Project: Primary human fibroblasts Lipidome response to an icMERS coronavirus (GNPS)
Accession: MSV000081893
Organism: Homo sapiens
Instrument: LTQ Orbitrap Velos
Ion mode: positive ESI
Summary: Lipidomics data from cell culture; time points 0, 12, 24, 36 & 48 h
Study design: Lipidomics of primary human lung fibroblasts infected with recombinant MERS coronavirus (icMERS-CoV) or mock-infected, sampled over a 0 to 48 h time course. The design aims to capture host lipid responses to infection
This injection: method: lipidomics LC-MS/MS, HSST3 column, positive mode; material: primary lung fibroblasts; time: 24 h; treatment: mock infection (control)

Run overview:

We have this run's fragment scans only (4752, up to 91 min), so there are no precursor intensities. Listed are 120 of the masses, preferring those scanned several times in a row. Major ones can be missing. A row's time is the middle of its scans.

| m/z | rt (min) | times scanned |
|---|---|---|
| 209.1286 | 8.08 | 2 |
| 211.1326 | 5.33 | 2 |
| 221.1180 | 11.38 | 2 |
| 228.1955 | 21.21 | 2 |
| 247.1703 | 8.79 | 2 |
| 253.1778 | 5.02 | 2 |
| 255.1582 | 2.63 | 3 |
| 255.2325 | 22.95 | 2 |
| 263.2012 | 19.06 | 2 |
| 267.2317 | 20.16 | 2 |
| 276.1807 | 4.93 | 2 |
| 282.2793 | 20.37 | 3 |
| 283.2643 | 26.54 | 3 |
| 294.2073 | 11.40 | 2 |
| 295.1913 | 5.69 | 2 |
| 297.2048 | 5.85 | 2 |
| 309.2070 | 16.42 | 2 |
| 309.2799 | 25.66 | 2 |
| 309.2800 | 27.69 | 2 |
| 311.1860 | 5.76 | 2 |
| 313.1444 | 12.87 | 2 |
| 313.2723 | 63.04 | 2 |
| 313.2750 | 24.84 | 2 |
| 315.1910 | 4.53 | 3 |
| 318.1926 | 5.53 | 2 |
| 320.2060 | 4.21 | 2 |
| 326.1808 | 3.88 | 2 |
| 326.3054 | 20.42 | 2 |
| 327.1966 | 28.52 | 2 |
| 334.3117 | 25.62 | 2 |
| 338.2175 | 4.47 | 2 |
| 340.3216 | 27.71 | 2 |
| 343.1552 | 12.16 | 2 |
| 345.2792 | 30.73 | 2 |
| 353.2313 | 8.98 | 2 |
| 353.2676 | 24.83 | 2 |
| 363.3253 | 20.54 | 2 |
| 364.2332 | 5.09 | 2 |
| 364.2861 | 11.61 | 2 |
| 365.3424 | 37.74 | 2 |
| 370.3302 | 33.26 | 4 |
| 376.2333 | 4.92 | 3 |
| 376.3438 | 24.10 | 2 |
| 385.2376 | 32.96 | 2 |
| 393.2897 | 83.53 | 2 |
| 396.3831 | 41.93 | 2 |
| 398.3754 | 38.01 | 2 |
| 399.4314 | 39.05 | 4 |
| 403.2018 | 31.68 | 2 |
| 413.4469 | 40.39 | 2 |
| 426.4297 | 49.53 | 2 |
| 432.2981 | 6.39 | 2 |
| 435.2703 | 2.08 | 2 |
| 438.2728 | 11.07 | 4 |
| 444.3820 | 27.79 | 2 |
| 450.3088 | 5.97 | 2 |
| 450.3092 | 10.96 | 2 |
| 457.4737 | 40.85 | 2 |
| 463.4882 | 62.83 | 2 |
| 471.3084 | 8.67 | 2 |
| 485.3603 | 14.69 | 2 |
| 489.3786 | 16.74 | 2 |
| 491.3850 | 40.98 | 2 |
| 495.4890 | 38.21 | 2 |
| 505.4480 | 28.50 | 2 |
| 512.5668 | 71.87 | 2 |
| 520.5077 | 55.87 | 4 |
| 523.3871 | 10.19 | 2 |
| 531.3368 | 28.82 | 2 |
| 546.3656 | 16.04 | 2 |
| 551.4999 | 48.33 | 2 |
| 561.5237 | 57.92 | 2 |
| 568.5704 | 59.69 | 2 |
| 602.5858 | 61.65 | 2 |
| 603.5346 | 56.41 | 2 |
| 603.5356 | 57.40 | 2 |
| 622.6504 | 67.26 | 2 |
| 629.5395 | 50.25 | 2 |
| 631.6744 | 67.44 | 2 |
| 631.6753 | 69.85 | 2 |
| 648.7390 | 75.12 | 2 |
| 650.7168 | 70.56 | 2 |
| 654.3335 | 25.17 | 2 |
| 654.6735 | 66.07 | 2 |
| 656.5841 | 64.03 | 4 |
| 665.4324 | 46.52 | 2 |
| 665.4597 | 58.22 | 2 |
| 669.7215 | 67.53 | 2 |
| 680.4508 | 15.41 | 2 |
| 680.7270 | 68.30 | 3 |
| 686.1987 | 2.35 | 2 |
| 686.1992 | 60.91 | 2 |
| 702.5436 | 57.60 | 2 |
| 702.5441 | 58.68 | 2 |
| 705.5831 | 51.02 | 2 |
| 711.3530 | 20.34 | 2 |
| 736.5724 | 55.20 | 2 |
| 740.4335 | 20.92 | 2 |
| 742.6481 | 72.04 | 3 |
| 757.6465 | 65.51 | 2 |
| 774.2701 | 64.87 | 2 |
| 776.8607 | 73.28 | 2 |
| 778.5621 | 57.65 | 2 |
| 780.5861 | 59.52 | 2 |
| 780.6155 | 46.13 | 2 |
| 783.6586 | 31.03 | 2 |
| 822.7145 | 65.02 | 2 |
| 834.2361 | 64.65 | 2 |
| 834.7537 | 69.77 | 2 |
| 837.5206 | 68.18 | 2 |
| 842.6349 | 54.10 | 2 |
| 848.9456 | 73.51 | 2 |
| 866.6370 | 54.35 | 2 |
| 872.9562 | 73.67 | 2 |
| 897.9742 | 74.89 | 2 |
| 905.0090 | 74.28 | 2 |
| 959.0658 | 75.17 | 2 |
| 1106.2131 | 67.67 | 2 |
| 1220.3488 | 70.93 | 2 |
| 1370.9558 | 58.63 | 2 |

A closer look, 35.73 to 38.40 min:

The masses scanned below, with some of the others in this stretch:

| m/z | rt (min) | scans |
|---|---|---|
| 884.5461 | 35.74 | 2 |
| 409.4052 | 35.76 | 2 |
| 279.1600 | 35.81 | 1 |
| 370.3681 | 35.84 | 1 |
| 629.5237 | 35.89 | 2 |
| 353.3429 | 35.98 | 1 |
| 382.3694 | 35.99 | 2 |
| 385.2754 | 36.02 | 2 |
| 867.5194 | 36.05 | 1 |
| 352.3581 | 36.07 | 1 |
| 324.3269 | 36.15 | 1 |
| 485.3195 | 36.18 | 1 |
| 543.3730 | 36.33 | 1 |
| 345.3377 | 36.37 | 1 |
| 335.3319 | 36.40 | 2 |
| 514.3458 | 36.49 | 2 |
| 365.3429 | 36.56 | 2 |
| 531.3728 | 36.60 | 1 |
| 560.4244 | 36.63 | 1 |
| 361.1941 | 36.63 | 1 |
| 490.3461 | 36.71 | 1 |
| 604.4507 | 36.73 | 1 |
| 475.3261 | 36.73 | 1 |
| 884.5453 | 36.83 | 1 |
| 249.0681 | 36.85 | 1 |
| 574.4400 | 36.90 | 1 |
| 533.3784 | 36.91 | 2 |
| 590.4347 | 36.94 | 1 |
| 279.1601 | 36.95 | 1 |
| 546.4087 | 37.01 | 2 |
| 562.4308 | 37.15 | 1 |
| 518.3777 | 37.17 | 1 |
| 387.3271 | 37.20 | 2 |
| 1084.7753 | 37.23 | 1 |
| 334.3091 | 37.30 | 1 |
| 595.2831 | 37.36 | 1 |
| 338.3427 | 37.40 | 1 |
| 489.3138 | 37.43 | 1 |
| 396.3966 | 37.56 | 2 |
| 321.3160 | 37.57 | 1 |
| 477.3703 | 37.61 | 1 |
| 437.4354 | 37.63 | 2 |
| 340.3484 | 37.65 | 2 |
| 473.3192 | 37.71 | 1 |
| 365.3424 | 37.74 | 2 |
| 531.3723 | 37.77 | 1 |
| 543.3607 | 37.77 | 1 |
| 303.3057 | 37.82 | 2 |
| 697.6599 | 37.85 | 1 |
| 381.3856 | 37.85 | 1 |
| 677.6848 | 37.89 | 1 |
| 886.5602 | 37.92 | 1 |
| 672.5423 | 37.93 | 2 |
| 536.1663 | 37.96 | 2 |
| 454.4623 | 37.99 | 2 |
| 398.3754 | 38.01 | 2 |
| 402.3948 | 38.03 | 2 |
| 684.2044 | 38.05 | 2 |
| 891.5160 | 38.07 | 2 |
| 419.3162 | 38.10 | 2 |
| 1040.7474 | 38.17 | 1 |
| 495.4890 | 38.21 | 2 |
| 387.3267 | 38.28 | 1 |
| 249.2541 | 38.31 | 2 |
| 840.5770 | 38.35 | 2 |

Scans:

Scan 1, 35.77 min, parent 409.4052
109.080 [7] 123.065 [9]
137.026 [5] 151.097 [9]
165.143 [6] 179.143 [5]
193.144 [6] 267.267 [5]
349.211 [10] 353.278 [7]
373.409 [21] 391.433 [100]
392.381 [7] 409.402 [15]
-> The ion is C27H53O2+. This scan alone may not settle the call. Much of the strong signal is not assigned to this ion.

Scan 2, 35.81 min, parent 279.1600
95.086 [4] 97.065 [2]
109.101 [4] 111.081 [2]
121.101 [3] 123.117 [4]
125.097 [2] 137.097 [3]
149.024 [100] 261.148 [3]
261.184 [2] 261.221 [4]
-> [M+H]+ of C16H22O4; a weak lead is Dibutyl phthalate, CCCCOC(=O)c1ccccc1C(=O)OCCCC or something close to it. Likely class: Benzene and substituted derivatives.
Peaks:
  149.024 C8H5O3+

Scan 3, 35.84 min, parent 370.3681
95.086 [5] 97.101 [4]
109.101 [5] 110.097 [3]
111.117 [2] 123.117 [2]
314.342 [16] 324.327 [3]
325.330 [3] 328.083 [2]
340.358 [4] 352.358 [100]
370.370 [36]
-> Best formula C23H47NO2 as [M+H]+; not identified further.
Peaks:
  95.086 C7H11+
  109.101 C8H13+
  314.342 C20H44NO+ loss of C3H4O
  352.358 C23H46NO+ loss of H2O
  370.370 C23H48NO2+ precursor

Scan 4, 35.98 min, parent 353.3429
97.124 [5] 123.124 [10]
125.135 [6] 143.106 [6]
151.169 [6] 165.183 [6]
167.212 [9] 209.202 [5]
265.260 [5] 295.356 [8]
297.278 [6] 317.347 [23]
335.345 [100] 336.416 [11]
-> Ion formula probably C23H45O2+. This scan alone may not settle the call.

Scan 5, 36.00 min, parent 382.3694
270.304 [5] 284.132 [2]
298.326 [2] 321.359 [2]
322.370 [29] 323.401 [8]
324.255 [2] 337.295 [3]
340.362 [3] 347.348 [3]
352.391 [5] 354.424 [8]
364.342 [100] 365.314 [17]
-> Ion formula probably C24H48NO2+. This scan alone may not settle the call. Much of the strong signal is not assigned to this ion.

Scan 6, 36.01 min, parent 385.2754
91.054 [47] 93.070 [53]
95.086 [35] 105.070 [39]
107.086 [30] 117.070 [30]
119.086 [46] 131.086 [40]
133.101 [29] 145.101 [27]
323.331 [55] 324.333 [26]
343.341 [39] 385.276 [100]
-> Ion formula probably C25H37O3+.
Peaks:
  91.054 C7H7+
  93.070 C7H9+
  95.086 C7H11+
  105.070 C8H9+
  107.086 C8H11+
  117.070 C9H9+
  119.086 C9H11+
  131.086 C10H11+
  133.101 C10H13+
  145.101 C11H13+
  385.276 C25H37O3+ precursor

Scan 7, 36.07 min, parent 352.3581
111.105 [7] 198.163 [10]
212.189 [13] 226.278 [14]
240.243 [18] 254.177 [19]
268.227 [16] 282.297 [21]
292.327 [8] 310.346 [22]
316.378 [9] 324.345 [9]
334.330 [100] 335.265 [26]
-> Ion formula probably C23H46NO+. This scan alone may not settle the call.

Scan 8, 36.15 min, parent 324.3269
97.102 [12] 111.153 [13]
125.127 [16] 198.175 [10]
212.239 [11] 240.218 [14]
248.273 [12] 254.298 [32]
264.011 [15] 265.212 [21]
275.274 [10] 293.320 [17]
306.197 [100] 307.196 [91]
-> Small ions: 97.102 C7H13+.

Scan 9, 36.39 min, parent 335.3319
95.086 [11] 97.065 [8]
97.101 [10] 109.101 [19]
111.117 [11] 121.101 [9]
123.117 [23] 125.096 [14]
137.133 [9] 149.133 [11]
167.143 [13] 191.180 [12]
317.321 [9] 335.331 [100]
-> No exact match. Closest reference: Lactobacillic acid, CCCCCCC1CC1CCCCCCCCCC(=O)O ([M+H-H2O]+ 279.2682), shifted by +56.0626 (+C4H8). Ion formula C23H43O+. The scaffold is a hypothesis.
Peaks:
  95.086 C7H11+
  97.065 C6H9O+
  97.101 C7H13+
  109.101 C8H13+
  111.117 C8H15+
  121.101 C9H13+
  123.117 C9H15+
  125.096 C8H13O+
  137.133 C10H17+
  149.133 C11H17+
  167.143 C11H19O+
  191.180 C14H23+
  317.321 C23H41+ loss of H2O
  335.331 C23H43O+ precursor

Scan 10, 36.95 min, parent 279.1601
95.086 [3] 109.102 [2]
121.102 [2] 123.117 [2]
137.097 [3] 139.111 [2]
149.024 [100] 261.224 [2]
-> Level 3: C16H22O4 | [M+H]+ | Dibutyl phthalate or isomer | CCCCOC(=O)c1ccccc1C(=O)OCCCC. Belongs to Benzenoids / Benzene and substituted derivatives.
Peaks:
  95.086 C7H11+
  109.102 C8H13+
  121.102 C9H13+
  123.117 C9H15+
  137.097 C9H13O+
  139.111 C9H15O+
  149.024 C8H5O3+

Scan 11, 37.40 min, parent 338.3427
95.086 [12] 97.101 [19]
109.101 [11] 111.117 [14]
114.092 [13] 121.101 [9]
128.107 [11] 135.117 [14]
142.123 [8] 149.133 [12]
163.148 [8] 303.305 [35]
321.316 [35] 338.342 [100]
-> Ion C22H44NO+, likely [M+H]+ of C22H43NO; structure open. Likely class: Fatty Acyls.
Peaks:
  95.086 C7H11+
  97.101 C7H13+
  109.101 C8H13+
  111.117 C8H15+
  114.092 C6H12NO+
  121.101 C9H13+
  128.107 C7H14NO+
  135.117 C10H15+
  142.123 C8H16NO+
  149.133 C11H17+
  163.148 C12H19+
  303.305 C22H39+ loss of H2O + NH3
  321.316 C22H41O+ loss of NH3
  338.342 C22H44NO+ precursor

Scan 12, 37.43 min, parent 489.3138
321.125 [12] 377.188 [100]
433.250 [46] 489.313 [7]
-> Ion C29H46O4P+, likely [M+H]+ of C29H45O4P; structure open.
Peaks:
  321.125 C17H22O4P+
  377.188 C21H30O4P+
  433.250 C25H38O4P+ loss of C4H8
  489.313 C29H46O4P+ precursor
Candidates for C29H45O4P [M+H]+, with the chance of each:
  bis(2,4-ditert-butylphenyl) methyl phosphate, COP(=O)(Oc1ccc(C(C)(C)C)cc1C(C)(C)C)Oc1ccc(C(C)(C)C)cc1C(C)(C)C, p=24%
  not listed, p=76%

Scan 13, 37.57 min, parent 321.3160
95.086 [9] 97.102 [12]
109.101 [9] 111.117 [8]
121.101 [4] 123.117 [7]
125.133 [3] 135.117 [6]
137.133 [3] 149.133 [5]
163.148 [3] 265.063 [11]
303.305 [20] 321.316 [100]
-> The ion is C22H41O+. Likely class: Fatty Acyls.
Peaks:
  95.086 C7H11+
  97.102 C7H13+
  109.101 C8H13+
  111.117 C8H15+
  121.101 C9H13+
  123.117 C9H15+
  125.133 C9H17+
  135.117 C10H15+
  137.133 C10H17+
  149.133 C11H17+
  163.148 C12H19+
  303.305 C22H39+ loss of H2O
  321.316 C22H41O+ precursor

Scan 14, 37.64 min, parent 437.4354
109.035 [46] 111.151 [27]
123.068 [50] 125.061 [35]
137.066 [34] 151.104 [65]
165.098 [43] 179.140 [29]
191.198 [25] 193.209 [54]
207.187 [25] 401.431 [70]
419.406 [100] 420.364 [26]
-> The ion is C29H57O2+. This scan alone may not settle the call. Much of the strong signal is not assigned to this ion.

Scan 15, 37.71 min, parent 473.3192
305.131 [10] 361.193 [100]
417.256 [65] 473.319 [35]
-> Ion C29H46O3P+, likely [M+H]+ of C29H45O3P; structure open. Likely class: Benzene and substituted derivatives.
Peaks:
  305.131 C17H22O3P+
  361.193 C21H30O3P+
  417.256 C25H38O3P+ loss of C4H8
  473.319 C29H46O3P+ precursor

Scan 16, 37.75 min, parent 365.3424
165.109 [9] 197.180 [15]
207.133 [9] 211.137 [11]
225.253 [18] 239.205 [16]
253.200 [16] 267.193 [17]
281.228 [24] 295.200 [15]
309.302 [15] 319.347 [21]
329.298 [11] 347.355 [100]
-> The ion is C24H45O2+. This scan alone may not settle the call. Much of the strong signal is not assigned to this ion.

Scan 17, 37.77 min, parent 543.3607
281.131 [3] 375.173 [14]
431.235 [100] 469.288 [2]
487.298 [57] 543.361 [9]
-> Ion C33H52O4P+, likely [M+H]+ of C33H51O4P; structure open.
Peaks:
  375.173 C21H28O4P+
  431.235 C25H36O4P+
  487.298 C29H44O4P+ loss of C4H8
  543.361 C33H52O4P+ precursor

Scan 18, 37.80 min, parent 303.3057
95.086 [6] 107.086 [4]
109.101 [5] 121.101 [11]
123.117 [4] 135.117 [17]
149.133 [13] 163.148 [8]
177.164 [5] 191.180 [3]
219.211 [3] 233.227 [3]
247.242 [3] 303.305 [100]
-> The ion is C22H39+.
Peaks:
  95.086 C7H11+
  107.086 C8H11+
  109.101 C8H13+
  121.101 C9H13+
  123.117 C9H15+
  135.117 C10H15+
  149.133 C11H17+
  163.148 C12H19+
  177.164 C13H21+
  191.180 C14H23+
  219.211 C16H27+ loss of C6H12
  233.227 C17H29+ loss of C5H10
  247.242 C18H31+ loss of C4H8
  303.305 C22H39+ precursor
Candidates for C22H38 [M+H]+, with the chance of each:
  CCC=CCC=CCC=CCC=CCCCCCCCCC (in silico), p=11%
  not listed, p=89%

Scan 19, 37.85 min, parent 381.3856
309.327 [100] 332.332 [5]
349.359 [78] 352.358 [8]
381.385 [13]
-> Ion formula probably C24H49N2O+. This scan alone may not settle the call.
Peaks:
  309.327 C20H41N2+ loss of C4H8O
  332.332 C23H42N+
  349.359 C23H45N2+ loss of CH4O
  352.358 C23H46NO+ loss of CH3N
  381.385 C24H49N2O+ precursor

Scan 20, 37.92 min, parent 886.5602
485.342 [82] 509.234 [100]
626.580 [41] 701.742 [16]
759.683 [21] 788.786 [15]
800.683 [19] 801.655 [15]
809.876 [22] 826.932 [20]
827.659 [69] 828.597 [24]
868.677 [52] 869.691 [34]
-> Ion formula probably C50H81NO10P+. This ion alone may not settle the call. Much of the strong signal is not assigned to this ion.

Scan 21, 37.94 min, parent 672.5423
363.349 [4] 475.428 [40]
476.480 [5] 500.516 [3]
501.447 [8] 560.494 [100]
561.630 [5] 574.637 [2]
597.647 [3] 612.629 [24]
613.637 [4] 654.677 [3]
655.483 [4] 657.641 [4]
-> Reads as inorganic or metal-containing ion. This scan alone may not settle the call.

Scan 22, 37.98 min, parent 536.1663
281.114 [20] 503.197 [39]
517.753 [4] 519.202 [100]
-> Reads as siloxane background ion. This scan alone may not settle the call.

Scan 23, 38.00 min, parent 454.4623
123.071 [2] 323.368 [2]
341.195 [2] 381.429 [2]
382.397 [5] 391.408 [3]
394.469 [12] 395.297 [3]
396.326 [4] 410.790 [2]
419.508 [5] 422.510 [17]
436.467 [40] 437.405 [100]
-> Ion formula probably C29H60NO2+. This scan alone may not settle the call. Much of the strong signal is not assigned to this ion.

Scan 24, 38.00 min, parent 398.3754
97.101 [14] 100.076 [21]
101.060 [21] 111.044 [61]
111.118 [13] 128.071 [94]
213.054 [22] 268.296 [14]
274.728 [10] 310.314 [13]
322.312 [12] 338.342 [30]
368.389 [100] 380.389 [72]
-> Small ions: 111.118 C8H15+, 97.101 C7H13+.

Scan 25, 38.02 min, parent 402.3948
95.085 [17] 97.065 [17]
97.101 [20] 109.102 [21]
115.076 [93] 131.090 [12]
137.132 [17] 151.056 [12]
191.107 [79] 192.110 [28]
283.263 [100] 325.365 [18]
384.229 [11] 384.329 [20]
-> Small ions: 109.102 C8H13+, 97.101 C7H13+. Candidate ion formulas, none certain: C24H52NO3+, score 0.19.

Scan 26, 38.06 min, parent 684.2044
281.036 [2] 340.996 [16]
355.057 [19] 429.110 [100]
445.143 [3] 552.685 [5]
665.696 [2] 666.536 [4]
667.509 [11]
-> Reads as siloxane background ion. This scan alone may not settle the call.

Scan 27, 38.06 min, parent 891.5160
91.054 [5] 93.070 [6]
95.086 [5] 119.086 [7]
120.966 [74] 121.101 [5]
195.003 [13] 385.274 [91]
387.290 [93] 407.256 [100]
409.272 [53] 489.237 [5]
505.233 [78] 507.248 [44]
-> Ion C50H77NaO10P+, likely [M+Na]+ of C50H77O10P; structure open. Likely class: Glycerophospholipids.
Peaks:
  91.054 C7H7+
  93.070 C7H9+
  95.086 C7H11+
  119.086 C9H11+
  121.101 C9H13+
  195.003 C3H9NaO6P+

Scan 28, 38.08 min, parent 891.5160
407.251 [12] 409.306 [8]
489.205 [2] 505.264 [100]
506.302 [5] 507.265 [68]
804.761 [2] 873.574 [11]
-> Ion formula probably C50H77NaO10P+. This scan alone may not settle the call.

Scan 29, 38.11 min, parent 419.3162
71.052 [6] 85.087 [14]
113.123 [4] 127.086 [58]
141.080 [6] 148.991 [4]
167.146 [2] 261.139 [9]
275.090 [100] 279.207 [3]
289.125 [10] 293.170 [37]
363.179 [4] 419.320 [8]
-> The ion is C26H43O4+. This scan alone may not settle the call. Much of the strong signal is not assigned to this ion.

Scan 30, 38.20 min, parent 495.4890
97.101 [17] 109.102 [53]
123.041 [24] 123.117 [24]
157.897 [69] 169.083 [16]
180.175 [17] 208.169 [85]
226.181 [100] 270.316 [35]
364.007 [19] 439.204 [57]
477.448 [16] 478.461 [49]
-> Ion formula probably C31H63N2O2+.
Peaks:
  97.101 C7H13+
  109.102 C8H13+
  123.117 C9H15+
  180.175 C12H22N+
  208.169 C13H22NO+
  226.181 C13H24NO2+
  270.316 C18H40N+
  478.461 C31H60NO2+ loss of NH3

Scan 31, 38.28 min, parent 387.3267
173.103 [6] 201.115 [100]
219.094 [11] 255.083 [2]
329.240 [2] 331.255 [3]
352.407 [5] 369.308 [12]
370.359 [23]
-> Ion formula probably C24H44NaO2+. This ion alone may not settle the call. Much of the strong signal is not assigned to this ion.

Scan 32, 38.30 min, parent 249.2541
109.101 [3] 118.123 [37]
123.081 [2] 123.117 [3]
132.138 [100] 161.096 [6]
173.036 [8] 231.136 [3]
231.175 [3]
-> Small ions: 132.138 C7H18NO+, 118.123 C6H16NO+.

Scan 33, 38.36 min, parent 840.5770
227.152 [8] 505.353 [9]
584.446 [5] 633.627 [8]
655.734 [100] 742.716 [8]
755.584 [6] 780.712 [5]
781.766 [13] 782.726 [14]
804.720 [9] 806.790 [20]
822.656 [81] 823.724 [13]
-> Ion formula probably C46H83NO10P+. Much of the strong signal is not assigned to this ion.

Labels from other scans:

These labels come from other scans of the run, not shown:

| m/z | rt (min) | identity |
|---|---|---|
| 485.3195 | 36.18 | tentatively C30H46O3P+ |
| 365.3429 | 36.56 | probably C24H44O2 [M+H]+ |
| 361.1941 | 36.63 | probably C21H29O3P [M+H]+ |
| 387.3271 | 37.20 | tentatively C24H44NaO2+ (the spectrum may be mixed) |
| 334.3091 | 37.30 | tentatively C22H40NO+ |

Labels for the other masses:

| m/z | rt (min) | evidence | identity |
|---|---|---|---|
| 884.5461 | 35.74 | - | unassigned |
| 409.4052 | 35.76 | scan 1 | probably C27H53O2+ (the spectrum may be mixed) |
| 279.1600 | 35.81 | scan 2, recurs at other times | tentatively Dibutyl phthalate or an isomer, C16H22O4 [M+H]+, usually a lab contaminant (perhaps background, or a peak's tail) |
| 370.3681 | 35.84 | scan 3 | probably C23H47NO2 [M+H]+ |
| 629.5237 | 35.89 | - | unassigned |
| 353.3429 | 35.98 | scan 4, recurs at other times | tentatively C23H45O2+ (perhaps background, or a peak's tail) |
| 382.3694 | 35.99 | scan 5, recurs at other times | tentatively C24H48NO2+ (the spectrum may be mixed) (perhaps background, or a peak's tail) |
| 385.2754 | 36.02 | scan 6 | tentatively C25H37O3+ |
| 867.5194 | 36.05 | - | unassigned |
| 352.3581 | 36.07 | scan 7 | tentatively C23H46NO+ |
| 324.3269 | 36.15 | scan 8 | unassigned |
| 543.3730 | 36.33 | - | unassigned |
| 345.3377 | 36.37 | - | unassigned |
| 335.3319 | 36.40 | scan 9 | C23H43O+ |
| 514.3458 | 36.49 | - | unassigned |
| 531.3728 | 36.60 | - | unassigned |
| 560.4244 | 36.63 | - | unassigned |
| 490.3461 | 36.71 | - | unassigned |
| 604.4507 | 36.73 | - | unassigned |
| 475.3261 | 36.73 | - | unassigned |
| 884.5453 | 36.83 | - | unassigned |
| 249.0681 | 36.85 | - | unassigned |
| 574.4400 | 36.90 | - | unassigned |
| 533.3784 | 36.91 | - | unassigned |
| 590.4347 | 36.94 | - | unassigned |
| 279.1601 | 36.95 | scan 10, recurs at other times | tentatively Dibutyl phthalate or an isomer, C16H22O4 [M+H]+, usually a lab contaminant (perhaps background, or a peak's tail) |
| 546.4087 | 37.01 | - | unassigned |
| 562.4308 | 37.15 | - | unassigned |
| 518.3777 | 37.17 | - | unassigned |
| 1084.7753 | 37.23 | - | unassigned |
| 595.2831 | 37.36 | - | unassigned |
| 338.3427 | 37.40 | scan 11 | probably C22H43NO [M+H]+ |
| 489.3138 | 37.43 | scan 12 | probably C29H45O4P [M+H]+ |
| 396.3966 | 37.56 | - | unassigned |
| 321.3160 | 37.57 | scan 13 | C22H41O+ |
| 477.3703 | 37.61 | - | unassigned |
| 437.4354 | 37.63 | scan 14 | probably C29H57O2+ (the spectrum may be mixed) |
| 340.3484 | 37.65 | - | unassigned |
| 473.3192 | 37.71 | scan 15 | probably C29H45O3P [M+H]+ |
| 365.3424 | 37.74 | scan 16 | probably C24H45O2+ (the spectrum may be mixed) |
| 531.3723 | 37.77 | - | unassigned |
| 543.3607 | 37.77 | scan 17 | probably C33H51O4P [M+H]+ |
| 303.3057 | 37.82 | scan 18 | C22H39+ |
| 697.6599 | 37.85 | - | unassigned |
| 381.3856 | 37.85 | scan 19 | tentatively C24H49N2O+ |
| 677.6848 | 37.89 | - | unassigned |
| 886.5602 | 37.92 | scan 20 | tentatively C50H81NO10P+ (the spectrum may be mixed) |
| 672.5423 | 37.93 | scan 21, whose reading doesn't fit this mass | unassigned |
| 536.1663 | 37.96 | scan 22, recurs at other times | probably a siloxane background ion (perhaps background, or a peak's tail) |
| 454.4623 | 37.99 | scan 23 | tentatively C29H60NO2+ (the spectrum may be mixed) |
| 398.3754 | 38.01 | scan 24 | unassigned |
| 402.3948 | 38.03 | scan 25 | unassigned |
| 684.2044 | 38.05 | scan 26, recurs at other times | probably a siloxane background ion (perhaps background, or a peak's tail) |
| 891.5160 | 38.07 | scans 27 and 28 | probably C50H77O10P [M+Na]+ |
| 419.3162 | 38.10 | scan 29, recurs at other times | probably C26H43O4+ (the spectrum may be mixed) (perhaps background, or a peak's tail) |
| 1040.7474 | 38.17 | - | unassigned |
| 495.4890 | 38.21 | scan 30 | tentatively C31H63N2O2+ |
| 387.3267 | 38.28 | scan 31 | tentatively C24H44NaO2+ (the spectrum may be mixed) |
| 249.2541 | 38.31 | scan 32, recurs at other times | unassigned (perhaps background, or a peak's tail) |
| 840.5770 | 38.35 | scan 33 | tentatively C46H83NO10P+ (the spectrum may be mixed) |